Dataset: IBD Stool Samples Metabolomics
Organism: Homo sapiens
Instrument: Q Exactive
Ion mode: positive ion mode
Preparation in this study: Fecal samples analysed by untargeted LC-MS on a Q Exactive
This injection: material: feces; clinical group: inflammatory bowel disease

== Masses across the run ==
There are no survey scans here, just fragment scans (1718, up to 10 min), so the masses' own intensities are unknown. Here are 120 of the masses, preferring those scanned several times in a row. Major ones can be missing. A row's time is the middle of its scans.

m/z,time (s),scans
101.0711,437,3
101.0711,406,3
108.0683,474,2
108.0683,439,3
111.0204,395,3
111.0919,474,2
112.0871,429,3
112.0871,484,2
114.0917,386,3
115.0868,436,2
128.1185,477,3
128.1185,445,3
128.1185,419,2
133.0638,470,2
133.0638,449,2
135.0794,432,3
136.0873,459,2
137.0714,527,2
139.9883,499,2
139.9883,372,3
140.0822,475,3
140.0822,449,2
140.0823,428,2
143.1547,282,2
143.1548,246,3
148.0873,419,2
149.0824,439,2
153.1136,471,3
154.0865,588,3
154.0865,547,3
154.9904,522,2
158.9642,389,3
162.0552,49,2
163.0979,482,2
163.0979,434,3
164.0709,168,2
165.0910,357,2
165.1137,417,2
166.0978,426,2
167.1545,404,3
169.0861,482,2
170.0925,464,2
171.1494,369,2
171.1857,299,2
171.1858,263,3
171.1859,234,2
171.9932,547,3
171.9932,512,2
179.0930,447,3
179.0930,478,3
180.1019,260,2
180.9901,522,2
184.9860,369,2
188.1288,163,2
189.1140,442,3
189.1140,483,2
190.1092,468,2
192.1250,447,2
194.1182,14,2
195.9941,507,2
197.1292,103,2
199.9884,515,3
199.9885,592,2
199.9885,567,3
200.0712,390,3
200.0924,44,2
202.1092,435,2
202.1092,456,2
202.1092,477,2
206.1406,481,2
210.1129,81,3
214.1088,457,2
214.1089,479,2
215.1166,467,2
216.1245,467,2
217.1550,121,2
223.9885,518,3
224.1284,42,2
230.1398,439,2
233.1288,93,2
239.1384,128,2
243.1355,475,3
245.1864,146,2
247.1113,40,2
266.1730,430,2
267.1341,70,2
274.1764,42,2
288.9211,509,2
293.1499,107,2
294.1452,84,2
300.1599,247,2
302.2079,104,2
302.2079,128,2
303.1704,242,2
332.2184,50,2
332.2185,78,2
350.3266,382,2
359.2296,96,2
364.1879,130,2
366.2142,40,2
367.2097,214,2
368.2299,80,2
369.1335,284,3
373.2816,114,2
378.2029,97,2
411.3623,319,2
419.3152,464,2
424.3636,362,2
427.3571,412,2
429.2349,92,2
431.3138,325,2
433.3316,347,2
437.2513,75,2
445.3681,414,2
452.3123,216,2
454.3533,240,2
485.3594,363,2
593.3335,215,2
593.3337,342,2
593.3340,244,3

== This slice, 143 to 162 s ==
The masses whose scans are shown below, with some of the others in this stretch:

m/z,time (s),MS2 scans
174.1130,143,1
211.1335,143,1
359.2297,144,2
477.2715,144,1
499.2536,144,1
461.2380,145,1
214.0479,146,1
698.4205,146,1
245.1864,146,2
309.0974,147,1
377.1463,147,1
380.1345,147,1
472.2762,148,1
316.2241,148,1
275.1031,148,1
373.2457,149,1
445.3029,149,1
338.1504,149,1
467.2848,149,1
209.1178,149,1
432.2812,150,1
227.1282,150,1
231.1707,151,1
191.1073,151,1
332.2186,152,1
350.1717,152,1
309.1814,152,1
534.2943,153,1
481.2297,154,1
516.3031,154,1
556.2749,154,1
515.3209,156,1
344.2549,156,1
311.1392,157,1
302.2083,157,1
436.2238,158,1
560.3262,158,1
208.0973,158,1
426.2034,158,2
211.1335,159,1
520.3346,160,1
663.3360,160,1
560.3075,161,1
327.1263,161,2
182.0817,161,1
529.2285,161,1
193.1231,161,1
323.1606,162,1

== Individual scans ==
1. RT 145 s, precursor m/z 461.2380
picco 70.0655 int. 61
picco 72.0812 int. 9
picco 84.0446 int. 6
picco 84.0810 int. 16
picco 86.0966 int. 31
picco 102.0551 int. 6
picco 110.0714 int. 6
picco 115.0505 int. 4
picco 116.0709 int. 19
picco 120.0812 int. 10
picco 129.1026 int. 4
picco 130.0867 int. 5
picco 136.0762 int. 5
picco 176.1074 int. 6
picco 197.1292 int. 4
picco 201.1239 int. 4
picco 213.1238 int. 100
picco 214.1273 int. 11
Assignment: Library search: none. No confident formula. Low-mass fragments fit 130.0867 C6H12NO2+, 120.0812 C8H10N+, 116.0709 C5H10NO2+, 110.0714 C5H8N3+, 102.0551 C4H8NO2+, 86.0966 C5H12N+, 84.0810 C5H10N+, 84.0446 C4H6NO+, 72.0812 C4H10N+, 70.0655 C4H8N+.

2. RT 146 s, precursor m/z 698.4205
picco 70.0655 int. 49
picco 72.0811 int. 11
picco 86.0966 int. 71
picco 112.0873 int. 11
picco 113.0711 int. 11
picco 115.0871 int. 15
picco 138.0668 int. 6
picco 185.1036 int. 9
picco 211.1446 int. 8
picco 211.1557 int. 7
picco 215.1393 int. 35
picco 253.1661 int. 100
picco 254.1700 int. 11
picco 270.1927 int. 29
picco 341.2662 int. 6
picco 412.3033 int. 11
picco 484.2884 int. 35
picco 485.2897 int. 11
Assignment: Likely formula C31H55N9O9 ([M+H]+, ion C31H56N9O9+). Likely class: Polypeptides.
Peak assignments: 70.0655 = C4H8N+; 72.0811 = C4H10N+; 86.0966 = C5H12N+; 112.0873 = C5H10N3+; 113.0711 = C5H9N2O+; 115.0871 = C5H11N2O+; 138.0668 = C6H8N3O+; 185.1036 = C7H13N4O2+; 211.1446 = C11H19N2O2+; 211.1557 = C10H19N4O+; 215.1393 = C10H19N2O3+; 253.1661 = C12H21N4O2+; 270.1927 = C12H24N5O2+; 341.2662 = C16H33N6O2+; 484.2884 = C21H38N7O6+

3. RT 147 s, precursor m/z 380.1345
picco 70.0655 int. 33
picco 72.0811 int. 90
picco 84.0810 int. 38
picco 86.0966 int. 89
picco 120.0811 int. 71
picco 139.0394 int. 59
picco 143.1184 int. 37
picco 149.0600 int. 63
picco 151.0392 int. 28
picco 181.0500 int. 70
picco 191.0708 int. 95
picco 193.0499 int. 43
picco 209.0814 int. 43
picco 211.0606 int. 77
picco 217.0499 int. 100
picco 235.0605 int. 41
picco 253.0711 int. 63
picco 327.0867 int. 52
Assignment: The ion is C18H22NO8+.
Peak assignments: 139.0394 = C7H7O3+; 149.0600 = C9H9O2+; 151.0392 = C8H7O3+; 181.0500 = C9H9O4+; 191.0708 = C11H11O3+; 193.0499 = C10H9O4+; 209.0814 = C11H13O4+; 211.0606 = C10H11O5+; 217.0499 = C12H9O4+; 235.0605 = C12H11O5+; 253.0711 = C12H13O6+; 327.0867 = C18H15O6+

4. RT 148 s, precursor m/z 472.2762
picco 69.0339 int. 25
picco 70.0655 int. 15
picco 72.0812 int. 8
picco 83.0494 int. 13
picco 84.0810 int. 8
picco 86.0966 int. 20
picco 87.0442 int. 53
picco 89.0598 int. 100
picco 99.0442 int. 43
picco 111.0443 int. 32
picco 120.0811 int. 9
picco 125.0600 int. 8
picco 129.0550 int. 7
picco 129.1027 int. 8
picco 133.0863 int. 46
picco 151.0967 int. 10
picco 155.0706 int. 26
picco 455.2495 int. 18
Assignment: Likely formula C20H38O11 ([M+NH4]+, ion C20H42NO11+).
Peak assignments: 69.0339 = C4H5O+; 83.0494 = C5H7O+; 87.0442 = C4H7O2+; 89.0598 = C4H9O2+; 99.0442 = C5H7O2+; 111.0443 = C6H7O2+; 125.0600 = C7H9O2+; 129.0550 = C6H9O3+; 133.0863 = C6H13O3+; 151.0967 = C6H15O4+; 155.0706 = C8H11O3+; 455.2495 = C20H39O11+
Ranked candidates for C20H38O11 [M+NH4]+: OCCOCCOCCOCCOC1COC2C(OCCOCCOCCO)COC12 (in silico): 12%; OCCOCCOCCOCCOC=COC=COCCOCCOCCOCCO (in silico): 3%; none of these: 85%

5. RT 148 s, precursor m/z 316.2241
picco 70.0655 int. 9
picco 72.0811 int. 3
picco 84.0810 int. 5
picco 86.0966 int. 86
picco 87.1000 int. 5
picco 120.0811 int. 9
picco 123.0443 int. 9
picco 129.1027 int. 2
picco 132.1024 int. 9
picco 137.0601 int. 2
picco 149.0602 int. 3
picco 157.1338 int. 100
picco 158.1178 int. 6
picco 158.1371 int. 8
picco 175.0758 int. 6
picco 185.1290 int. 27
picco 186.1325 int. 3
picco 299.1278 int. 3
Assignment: Likely formula C15H29N3O4 ([M+H]+, ion C15H30N3O4+).
Peak assignments: 70.0655 = C4H8N+; 84.0810 = C5H10N+; 86.0966 = C5H12N+; 120.0811 = C8H10N+; 123.0443 = C7H7O2+; 132.1024 = C6H14NO2+; 157.1338 = C8H17N2O+; 158.1178 = C8H16NO2+; 185.1290 = C9H17N2O2+
Ranked candidates for C15H29N3O4 [M+H]+: Ala-Ile-Ile, CCC(C)C(NC(=O)C(NC(=O)C(C)N)C(C)CC)C(=O)O: 8%; Ala-Ile-Leu, CCC(C)C(NC(=O)C(C)N)C(=O)NC(CC(C)C)C(=O)O: 6%; Ala-Leu-Ile, CCC(C)C(NC(=O)C(CC(C)C)NC(=O)C(C)N)C(=O)O: 5%; Ala-Leu-Leu, CC(C)CC(NC(=O)C(CC(C)C)NC(=O)C(C)N)C(=O)O: 3%; none of these: 78%

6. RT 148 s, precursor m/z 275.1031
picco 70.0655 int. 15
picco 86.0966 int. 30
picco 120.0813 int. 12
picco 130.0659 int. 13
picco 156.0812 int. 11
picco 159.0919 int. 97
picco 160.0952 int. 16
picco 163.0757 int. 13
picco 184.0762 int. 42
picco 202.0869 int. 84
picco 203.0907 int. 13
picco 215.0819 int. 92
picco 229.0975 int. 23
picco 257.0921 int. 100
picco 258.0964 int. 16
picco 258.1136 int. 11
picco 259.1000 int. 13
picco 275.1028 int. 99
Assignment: Ion C14H15N2O4+; neutral C14H14N2O4, RDBE 9; structure open.
Peak assignments: 70.0655 = C4H8N+; 120.0813 = C8H10N+; 130.0659 = C9H8N+; 156.0812 = C11H10N+; 159.0919 = C10H11N2+; 163.0757 = C10H11O2+; 184.0762 = C12H10NO+; 202.0869 = C12H12NO2+; 215.0819 = C12H11N2O2+; 229.0975 = C13H13N2O2+; 257.0921 = C14H13N2O3+; 275.1028 = C14H15N2O4+ (precursor)

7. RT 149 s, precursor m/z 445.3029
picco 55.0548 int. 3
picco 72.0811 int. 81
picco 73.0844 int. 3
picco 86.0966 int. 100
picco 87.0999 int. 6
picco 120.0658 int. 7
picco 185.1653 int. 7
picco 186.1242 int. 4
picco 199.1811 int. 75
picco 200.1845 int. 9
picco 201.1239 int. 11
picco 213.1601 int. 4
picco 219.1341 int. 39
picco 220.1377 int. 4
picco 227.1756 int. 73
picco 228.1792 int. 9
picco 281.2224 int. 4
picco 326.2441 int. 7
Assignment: Likely formula C21H40N4O6 ([M+H]+, ion C21H41N4O6+). Likely class: Polypeptides.
Peak assignments: 72.0811 = C4H10N+; 86.0966 = C5H12N+; 120.0658 = C4H10NO3+; 185.1653 = C10H21N2O+; 186.1242 = C8H16N3O2+; 199.1811 = C11H23N2O+; 201.1239 = C9H17N2O3+; 219.1341 = C9H19N2O4+; 227.1756 = C12H23N2O2+; 326.2441 = C17H32N3O3+

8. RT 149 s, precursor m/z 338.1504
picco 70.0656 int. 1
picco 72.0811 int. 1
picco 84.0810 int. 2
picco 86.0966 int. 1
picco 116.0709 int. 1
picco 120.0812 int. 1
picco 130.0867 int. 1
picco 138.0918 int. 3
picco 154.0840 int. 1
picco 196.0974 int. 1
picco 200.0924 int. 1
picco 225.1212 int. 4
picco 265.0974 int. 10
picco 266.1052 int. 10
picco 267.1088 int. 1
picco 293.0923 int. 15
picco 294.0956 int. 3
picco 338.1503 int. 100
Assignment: [M+H]+ of C19H19N3O3, probably Zolpidem carboxylic acid, Cc1ccc2nc(-c3ccc(C(=O)O)cc3)c(CC(=O)N(C)C)n2c1. Likely class: Azoles.
Peak assignments: 70.0656 = C4H8N+; 72.0811 = C4H10N+; 84.0810 = C5H10N+; 86.0966 = C5H12N+; 116.0709 = C5H10NO2+; 120.0812 = C8H10N+; 130.0867 = C6H12NO2+; 138.0918 = C8H12NO+; 196.0974 = C10H14NO3+; 265.0974 = C16H13N2O2+; 266.1052 = C16H14N2O2+•; 293.0923 = C17H13N2O3+; 338.1503 = C19H20N3O3+ (precursor)
Ranked candidates for C19H19N3O3 [M+H]+: Zolpidem carboxylic acid, Cc1ccc2nc(-c3ccc(C(=O)O)cc3)c(CC(=O)N(C)C)n2c1: 81%; Cc1ccc(-c2nc3ccc(C(=O)O)cn3c2CC(=O)N(C)C)cc1: 9%; none of these: 10%

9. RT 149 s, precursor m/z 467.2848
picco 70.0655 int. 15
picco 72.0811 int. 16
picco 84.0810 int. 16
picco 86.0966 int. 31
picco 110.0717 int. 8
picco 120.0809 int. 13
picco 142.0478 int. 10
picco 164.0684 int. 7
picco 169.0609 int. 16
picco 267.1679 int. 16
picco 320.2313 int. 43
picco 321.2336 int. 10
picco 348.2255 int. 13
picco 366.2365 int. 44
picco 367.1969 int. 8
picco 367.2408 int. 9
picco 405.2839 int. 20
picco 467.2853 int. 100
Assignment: Comes out with scan 7, and the two masses fit one molecule, C21H40N4O6, as [M+H]+ there and [M+Na]+ here. So this ion is probably C21H40N4NaO6+.
Peak assignments: 70.0655 = C4H8N+; 72.0811 = C4H10N+; 84.0810 = C5H10N+; 86.0966 = C5H12N+; 110.0717 = C5H8N3+; 120.0809 = C8H10N+; 142.0478 = C4H9NNaO3+; 164.0684 = C7H11NNaO2+; 169.0609 = C7H9N2O3+; 267.1679 = C12H24N2NaO3+; 320.2313 = C16H31N3NaO2+; 348.2255 = C17H31N3NaO3+; 366.2365 = C17H33N3NaO4+; 367.1969 = C15H28N4NaO5+; 405.2839 = C20H38N4NaO3+; 467.2853 = C21H40N4NaO6+ (precursor)

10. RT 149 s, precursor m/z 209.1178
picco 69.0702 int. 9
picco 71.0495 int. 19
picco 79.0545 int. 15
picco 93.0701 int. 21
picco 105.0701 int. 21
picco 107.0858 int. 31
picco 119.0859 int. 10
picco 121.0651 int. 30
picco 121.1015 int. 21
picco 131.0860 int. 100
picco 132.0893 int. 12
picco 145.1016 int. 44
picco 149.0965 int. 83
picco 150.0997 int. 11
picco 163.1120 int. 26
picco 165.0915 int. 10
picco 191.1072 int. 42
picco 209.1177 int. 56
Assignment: The ion is C12H17O3+.
Peak assignments: 69.0702 = C5H9+; 71.0495 = C4H7O+; 79.0545 = C6H7+; 93.0701 = C7H9+; 105.0701 = C8H9+; 107.0858 = C8H11+; 119.0859 = C9H11+; 121.0651 = C8H9O+; 121.1015 = C9H13+; 131.0860 = C10H11+; 145.1016 = C11H13+; 149.0965 = C10H13O+; 163.1120 = C11H15O+; 165.0915 = C10H13O2+; 191.1072 = C12H15O2+; 209.1177 = C12H17O3+ (precursor)

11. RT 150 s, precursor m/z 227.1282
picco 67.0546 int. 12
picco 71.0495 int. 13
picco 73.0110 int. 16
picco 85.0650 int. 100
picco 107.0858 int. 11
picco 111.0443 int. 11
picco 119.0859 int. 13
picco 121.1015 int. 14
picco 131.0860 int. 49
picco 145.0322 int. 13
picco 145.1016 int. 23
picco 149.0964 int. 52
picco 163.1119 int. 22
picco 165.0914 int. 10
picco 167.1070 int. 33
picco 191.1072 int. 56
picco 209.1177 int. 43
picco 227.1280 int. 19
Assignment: Formula C12H18O4, ion [M+H]+. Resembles 12-hydroxyjasmonic acid (O=C(O)CC1CCC(=O)C1CC=CCCO) but not peak for peak; possibly an isomer. Class: Lipids and lipid-like molecules > Fatty Acyls.
Peak assignments: 67.0546 = C5H7+; 71.0495 = C4H7O+; 85.0650 = C5H9O+; 111.0443 = C6H7O2+; 119.0859 = C9H11+; 131.0860 = C10H11+; 145.1016 = C11H13+; 149.0964 = C10H13O+; 163.1119 = C11H15O+; 165.0914 = C10H13O2+; 167.1070 = C10H15O2+; 191.1072 = C12H15O2+; 209.1177 = C12H17O3+; 227.1280 = C12H19O4+ (precursor)

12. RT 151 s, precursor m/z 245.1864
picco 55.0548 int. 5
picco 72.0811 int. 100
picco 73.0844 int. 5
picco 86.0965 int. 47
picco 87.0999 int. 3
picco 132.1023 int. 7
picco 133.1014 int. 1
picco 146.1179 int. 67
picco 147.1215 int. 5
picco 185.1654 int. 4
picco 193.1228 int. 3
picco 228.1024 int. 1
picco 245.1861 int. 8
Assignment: Likely formula C12H24N2O3 ([M+H]+, ion C12H25N2O3+). Likely class: Carboxylic acids and derivatives.
Peak assignments: 55.0548 = C4H7+; 72.0811 = C4H10N+; 86.0965 = C5H12N+; 132.1023 = C6H14NO2+; 146.1179 = C7H16NO2+; 185.1654 = C10H21N2O+; 245.1861 = C12H25N2O3+ (precursor)

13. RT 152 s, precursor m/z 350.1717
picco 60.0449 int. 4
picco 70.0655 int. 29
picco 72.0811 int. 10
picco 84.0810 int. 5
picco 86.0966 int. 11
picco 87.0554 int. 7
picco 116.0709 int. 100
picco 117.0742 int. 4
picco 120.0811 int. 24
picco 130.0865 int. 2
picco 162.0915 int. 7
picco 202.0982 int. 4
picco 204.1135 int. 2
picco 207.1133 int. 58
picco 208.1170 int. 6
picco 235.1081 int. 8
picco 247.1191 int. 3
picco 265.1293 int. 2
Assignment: Likely Ser-Phe-Pro, NC(CO)C(=O)NC(Cc1ccccc1)C(=O)N1CCCC1C(=O)O or a close isomer (C17H23N3O5, [M+H]+). Likely class: Carboxylic acids and derivatives.
Peak assignments: 70.0655 = C4H8N+; 72.0811 = C4H10N+; 84.0810 = C5H10N+; 86.0966 = C5H12N+; 87.0554 = C3H7N2O+; 116.0709 = C5H10NO2+; 120.0811 = C8H10N+; 162.0915 = C10H12NO+; 202.0982 = C11H12N3O+; 207.1133 = C11H15N2O2+; 235.1081 = C12H15N2O3+

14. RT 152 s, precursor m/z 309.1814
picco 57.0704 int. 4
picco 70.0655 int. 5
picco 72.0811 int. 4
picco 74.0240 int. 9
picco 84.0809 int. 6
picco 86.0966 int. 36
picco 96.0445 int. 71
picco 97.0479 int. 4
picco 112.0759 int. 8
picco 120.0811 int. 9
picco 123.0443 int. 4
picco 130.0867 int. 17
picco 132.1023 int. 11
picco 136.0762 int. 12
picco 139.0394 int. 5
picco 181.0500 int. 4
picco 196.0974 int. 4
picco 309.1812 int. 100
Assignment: Tentative composition C16H25N2O4+. Likely class: Carboxylic acids and derivatives.
Peak assignments: 57.0704 = C4H9+; 70.0655 = C4H8N+; 72.0811 = C4H10N+; 74.0240 = C2H4NO2+; 84.0809 = C5H10N+; 86.0966 = C5H12N+; 96.0445 = C5H6NO+; 112.0759 = C6H10NO+; 120.0811 = C8H10N+; 123.0443 = C7H7O2+; 130.0867 = C6H12NO2+; 132.1023 = C6H14NO2+; 136.0762 = C8H10NO+; 139.0394 = C7H7O3+; 181.0500 = C9H9O4+; 196.0974 = C10H14NO3+; 309.1812 = C16H25N2O4+ (precursor)

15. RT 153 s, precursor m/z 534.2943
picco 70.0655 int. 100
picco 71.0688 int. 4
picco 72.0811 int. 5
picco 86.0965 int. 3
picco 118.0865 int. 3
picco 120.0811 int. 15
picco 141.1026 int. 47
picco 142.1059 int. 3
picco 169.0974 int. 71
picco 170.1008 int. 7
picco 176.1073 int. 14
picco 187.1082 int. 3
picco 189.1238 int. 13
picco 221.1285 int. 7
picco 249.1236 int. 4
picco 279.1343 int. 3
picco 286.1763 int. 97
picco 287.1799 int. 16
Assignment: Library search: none. No confident formula. Low-mass fragments fit 169.0974 C8H13N2O2+, 141.1026 C7H13N2O+, 120.0811 C8H10N+, 70.0655 C4H8N+.

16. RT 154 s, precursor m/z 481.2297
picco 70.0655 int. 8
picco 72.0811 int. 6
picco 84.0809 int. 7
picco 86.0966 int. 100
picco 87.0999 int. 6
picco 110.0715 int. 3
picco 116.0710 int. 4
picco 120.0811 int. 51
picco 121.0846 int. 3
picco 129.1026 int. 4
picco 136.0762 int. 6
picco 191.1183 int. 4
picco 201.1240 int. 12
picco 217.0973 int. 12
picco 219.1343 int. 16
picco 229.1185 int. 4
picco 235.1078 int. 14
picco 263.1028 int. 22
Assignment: The ion is C22H33N4O8+. Likely class: Polypeptides.
Peak assignments: 70.0655 = C4H8N+; 72.0811 = C4H10N+; 84.0809 = C5H10N+; 86.0966 = C5H12N+; 120.0811 = C8H10N+; 129.1026 = C6H13N2O+; 136.0762 = C8H10NO+; 201.1240 = C9H17N2O3+; 217.0973 = C12H13N2O2+; 219.1343 = C9H19N2O4+; 235.1078 = C12H15N2O3+; 263.1028 = C13H15N2O4+

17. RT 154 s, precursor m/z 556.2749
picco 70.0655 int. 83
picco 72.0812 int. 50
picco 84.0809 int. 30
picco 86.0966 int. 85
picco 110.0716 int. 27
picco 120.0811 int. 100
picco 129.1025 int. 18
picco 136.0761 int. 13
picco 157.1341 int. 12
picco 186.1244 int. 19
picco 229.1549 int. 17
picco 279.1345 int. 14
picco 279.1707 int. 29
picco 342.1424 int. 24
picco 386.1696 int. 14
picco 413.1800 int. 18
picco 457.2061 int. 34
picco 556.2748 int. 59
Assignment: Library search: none. No confident formula. Low-mass fragments fit 157.1341 C8H17N2O+, 136.0761 C8H10NO+, 129.1025 C6H13N2O+, 120.0811 C8H10N+, 110.0716 C5H8N3+, 86.0966 C5H12N+, 84.0809 C5H10N+, 72.0812 C4H10N+, 70.0655 C4H8N+.

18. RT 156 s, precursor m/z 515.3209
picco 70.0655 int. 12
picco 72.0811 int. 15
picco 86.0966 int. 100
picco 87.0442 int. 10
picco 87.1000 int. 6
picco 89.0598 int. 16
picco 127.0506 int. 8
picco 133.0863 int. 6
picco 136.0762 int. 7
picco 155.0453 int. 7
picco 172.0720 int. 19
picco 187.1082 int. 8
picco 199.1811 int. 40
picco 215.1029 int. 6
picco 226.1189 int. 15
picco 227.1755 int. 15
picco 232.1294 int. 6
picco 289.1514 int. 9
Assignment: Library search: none. No confident formula. Low-mass fragments fit 172.0720 C6H10N3O3+, 155.0453 C6H7N2O3+, 136.0762 C8H10NO+, 133.0863 C6H13O3+, 127.0506 C5H7N2O2+, 89.0598 C4H9O2+, 87.0442 C4H7O2+, 86.0966 C5H12N+, 72.0811 C4H10N+, 70.0655 C4H8N+.

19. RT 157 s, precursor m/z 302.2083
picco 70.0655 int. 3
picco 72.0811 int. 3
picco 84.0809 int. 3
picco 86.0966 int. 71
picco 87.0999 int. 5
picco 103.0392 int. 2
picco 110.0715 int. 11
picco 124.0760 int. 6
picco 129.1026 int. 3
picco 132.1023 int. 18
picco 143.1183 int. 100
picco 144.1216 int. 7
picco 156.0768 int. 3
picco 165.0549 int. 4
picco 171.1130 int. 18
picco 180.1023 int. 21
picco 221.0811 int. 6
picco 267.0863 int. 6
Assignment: Likely formula C14H27N3O4 ([M+H]+, ion C14H28N3O4+).
Peak assignments: 86.0966 = C5H12N+; 110.0715 = C5H8N3+; 124.0760 = C7H10NO+; 132.1023 = C6H14NO2+; 143.1183 = C7H15N2O+; 171.1130 = C8H15N2O2+
Ranked candidates for C14H27N3O4 [M+H]+: Gly-Ile-Ile, CCC(C)C(NC(=O)C(NC(=O)CN)C(C)CC)C(=O)O: 7%; Gly-Leu-Ile, CCC(C)C(NC(=O)C(CC(C)C)NC(=O)CN)C(=O)O: 4%; Gly-Ile-Leu, CCC(C)C(NC(=O)CN)C(=O)NC(CC(C)C)C(=O)O: 3%; none of these: 86%

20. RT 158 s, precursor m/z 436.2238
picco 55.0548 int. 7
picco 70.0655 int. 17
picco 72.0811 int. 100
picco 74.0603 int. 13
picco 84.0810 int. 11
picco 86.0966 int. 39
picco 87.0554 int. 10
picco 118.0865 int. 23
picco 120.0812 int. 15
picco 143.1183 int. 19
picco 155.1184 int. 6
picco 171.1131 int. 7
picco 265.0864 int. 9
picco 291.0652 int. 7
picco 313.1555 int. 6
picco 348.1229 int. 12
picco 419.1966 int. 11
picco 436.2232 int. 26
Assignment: Likely formula C25H29N3O4 ([M+H]+, ion C25H30N3O4+).
Peak assignments: 55.0548 = C4H7+; 70.0655 = C4H8N+; 72.0811 = C4H10N+; 74.0603 = C3H8NO+; 84.0810 = C5H10N+; 86.0966 = C5H12N+; 87.0554 = C3H7N2O+; 118.0865 = C5H12NO2+; 120.0812 = C8H10N+; 143.1183 = C7H15N2O+; 155.1184 = C8H15N2O+; 171.1131 = C8H15N2O2+; 265.0864 = C17H13O3+; 291.0652 = C18H11O4+; 313.1555 = C18H21N2O3+; 348.1229 = C21H18NO4+; 419.1966 = C25H27N2O4+; 436.2232 = C25H30N3O4+ (precursor)

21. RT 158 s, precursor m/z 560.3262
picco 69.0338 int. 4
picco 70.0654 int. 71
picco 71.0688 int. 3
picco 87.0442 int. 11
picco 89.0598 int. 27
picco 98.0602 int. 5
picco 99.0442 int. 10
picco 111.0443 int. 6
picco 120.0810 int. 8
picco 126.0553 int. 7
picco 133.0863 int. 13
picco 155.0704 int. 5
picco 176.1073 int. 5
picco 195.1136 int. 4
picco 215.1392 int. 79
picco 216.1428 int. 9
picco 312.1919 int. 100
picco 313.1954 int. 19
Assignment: Tentative composition C24H50NO13+. This scan alone may not settle the call. Much of the strong signal is not assigned to this ion.

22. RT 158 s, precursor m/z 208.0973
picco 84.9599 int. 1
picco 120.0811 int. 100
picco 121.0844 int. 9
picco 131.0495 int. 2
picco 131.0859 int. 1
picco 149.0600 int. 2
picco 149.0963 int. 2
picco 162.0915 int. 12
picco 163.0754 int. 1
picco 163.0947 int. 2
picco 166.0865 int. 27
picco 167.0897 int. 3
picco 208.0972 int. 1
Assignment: N-acetylphenylalanine, C11H13NO3, [M+H]+, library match (level 2). SMILES CC(=O)NC(Cc1ccccc1)C(=O)O. Class: Carboxylic acids and derivatives.
Peak assignments: 120.0811 = C8H10N+ phenylalanine immonium; 131.0495 = C9H7O+; 149.0600 = C9H9O2+; 162.0915 = C10H12NO+; 166.0865 = C9H12NO2+; 208.0972 = C11H14NO3+ (precursor)

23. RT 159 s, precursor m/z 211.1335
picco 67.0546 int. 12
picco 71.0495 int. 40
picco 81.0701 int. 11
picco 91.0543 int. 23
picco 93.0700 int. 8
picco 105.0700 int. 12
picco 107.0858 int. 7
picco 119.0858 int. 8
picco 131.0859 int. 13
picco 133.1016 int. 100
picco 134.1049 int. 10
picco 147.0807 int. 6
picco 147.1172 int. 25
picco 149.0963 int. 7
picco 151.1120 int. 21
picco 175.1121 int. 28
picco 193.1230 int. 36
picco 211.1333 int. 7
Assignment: Likely formula C12H18O3 ([M+H]+, ion C12H19O3+).
Peak assignments: 67.0546 = C5H7+; 71.0495 = C4H7O+; 81.0701 = C6H9+; 91.0543 = C7H7+; 93.0700 = C7H9+; 105.0700 = C8H9+; 107.0858 = C8H11+; 119.0858 = C9H11+; 131.0859 = C10H11+; 133.1016 = C10H13+; 147.0807 = C10H11O+; 147.1172 = C11H15+; 149.0963 = C10H13O+; 151.1120 = C10H15O+; 175.1121 = C12H15O+; 193.1230 = C12H17O2+; 211.1333 = C12H19O3+ (precursor)
Ranked candidates for C12H18O3 [M+H]+: Jasmonic acid, CCC=CCC1C(=O)CCC1CC(=O)O: 40%; none of these: 60%

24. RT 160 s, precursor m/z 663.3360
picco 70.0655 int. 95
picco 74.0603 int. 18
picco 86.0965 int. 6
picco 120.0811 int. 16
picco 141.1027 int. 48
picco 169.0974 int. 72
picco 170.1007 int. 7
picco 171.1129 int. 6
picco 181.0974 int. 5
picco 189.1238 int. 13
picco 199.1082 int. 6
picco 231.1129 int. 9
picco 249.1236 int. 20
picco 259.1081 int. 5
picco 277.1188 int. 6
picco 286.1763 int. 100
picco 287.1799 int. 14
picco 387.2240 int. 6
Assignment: Likely formula C31H46N6O10 ([M+H]+, ion C31H47N6O10+). Likely class: Polypeptides.
Peak assignments: 70.0655 = C4H8N+; 74.0603 = C3H8NO+; 86.0965 = C5H12N+; 120.0811 = C8H10N+; 141.1027 = C7H13N2O+; 169.0974 = C8H13N2O2+; 171.1129 = C8H15N2O2+; 181.0974 = C9H13N2O2+; 189.1238 = C8H17N2O3+; 199.1082 = C9H15N2O3+; 231.1129 = C13H15N2O2+; 249.1236 = C13H17N2O3+; 259.1081 = C14H15N2O3+; 277.1188 = C14H17N2O4+; 286.1763 = C13H24N3O4+
Ranked candidates for C31H46N6O10 [M+H]+: CC(NC(=O)C1CCCN1C(=O)C(NC(=O)C(Cc1ccccc1)NC(=O)C(N)CCC(=O)O)C(C)O)C(=O)NC(C(=O)O)C(C)C (in silico): 18%; none of these: 82%

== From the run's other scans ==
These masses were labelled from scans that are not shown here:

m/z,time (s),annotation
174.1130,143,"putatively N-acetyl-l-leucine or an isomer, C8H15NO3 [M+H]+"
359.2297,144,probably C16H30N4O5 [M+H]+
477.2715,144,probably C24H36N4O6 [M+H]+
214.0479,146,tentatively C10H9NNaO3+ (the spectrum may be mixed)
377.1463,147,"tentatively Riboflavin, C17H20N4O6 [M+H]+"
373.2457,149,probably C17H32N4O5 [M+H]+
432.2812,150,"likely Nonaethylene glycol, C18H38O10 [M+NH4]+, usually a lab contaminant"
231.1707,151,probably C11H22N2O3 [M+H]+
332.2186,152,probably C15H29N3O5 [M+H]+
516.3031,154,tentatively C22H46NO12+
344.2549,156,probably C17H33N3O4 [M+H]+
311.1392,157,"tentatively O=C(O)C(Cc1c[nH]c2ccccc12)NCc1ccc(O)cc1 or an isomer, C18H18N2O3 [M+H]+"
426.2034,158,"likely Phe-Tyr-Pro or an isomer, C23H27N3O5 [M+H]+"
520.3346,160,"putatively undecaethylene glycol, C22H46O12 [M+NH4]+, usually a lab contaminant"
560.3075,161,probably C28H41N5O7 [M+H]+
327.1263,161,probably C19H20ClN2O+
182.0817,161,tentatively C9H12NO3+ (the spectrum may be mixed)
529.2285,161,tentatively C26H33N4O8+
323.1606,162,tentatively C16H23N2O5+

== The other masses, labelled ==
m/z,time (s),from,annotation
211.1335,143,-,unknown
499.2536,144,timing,probably [M+Na]+ of the molecule that gives 477.2715 (C24H36N4O6)
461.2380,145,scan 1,unknown
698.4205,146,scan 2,probably C31H55N9O9 [M+H]+
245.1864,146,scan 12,probably C12H24N2O3 [M+H]+
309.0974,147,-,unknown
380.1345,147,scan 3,C18H22NO8+
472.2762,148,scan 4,probably C20H38O11 [M+NH4]+
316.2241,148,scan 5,probably C15H29N3O4 [M+H]+
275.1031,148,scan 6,C14H15N2O4+
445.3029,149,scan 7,probably C21H40N4O6 [M+H]+
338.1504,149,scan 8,"likely Zolpidem carboxylic acid, C19H19N3O3 [M+H]+"
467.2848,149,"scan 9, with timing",probably [M+Na]+ of the molecule that gives 445.3029 (C21H40N4O6)
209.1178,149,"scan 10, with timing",probably [M+H-H2O]+ of the molecule that gives 227.1282 (tentatively 12-hydroxyjasmonic acid or an isomer)
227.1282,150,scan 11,"tentatively 12-hydroxyjasmonic acid or an isomer, C12H18O4 [M+H]+"
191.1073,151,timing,probably [M+H-2H2O]+ of the molecule that gives 227.1282 (tentatively 12-hydroxyjasmonic acid or an isomer)
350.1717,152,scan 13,"likely Ser-Phe-Pro or an isomer, C17H23N3O5 [M+H]+"
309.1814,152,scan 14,tentatively C16H25N2O4+
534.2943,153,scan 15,unknown
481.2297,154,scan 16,C22H33N4O8+
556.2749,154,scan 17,unknown
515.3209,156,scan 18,unknown
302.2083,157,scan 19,probably C14H27N3O4 [M+H]+
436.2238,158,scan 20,probably C25H29N3O4 [M+H]+
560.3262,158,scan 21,tentatively C24H50NO13+ (the spectrum may be mixed)
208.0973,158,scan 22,"putatively N-acetylphenylalanine, C11H13NO3 [M+H]+"
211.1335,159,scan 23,probably C12H18O3 [M+H]+
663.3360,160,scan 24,probably C31H46N6O10 [M+H]+
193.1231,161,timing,probably [M+H-H2O]+ of the molecule that gives 211.1335 (C12H18O3)

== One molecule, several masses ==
- At 144 s, 2 masses probably come from one molecule, C24H36N4O6: 477.2715 [M+H]+ and 499.2536 [M+Na]+.
- At 149 s, 2 masses probably come from one molecule, C21H40N4O6: 445.3029 [M+H]+ and 467.2848 [M+Na]+.
- At 150 s, 3 masses probably come from one molecule, tentatively 12-hydroxyjasmonic acid or an isomer (C12H18O4): 227.1282 [M+H]+, 209.1178 [M+H-H2O]+ and 191.1073 [M+H-2H2O]+.
- At 159 s, 2 masses probably come from one molecule, C12H18O3: 211.1335 [M+H]+ and 193.1231 [M+H-H2O]+.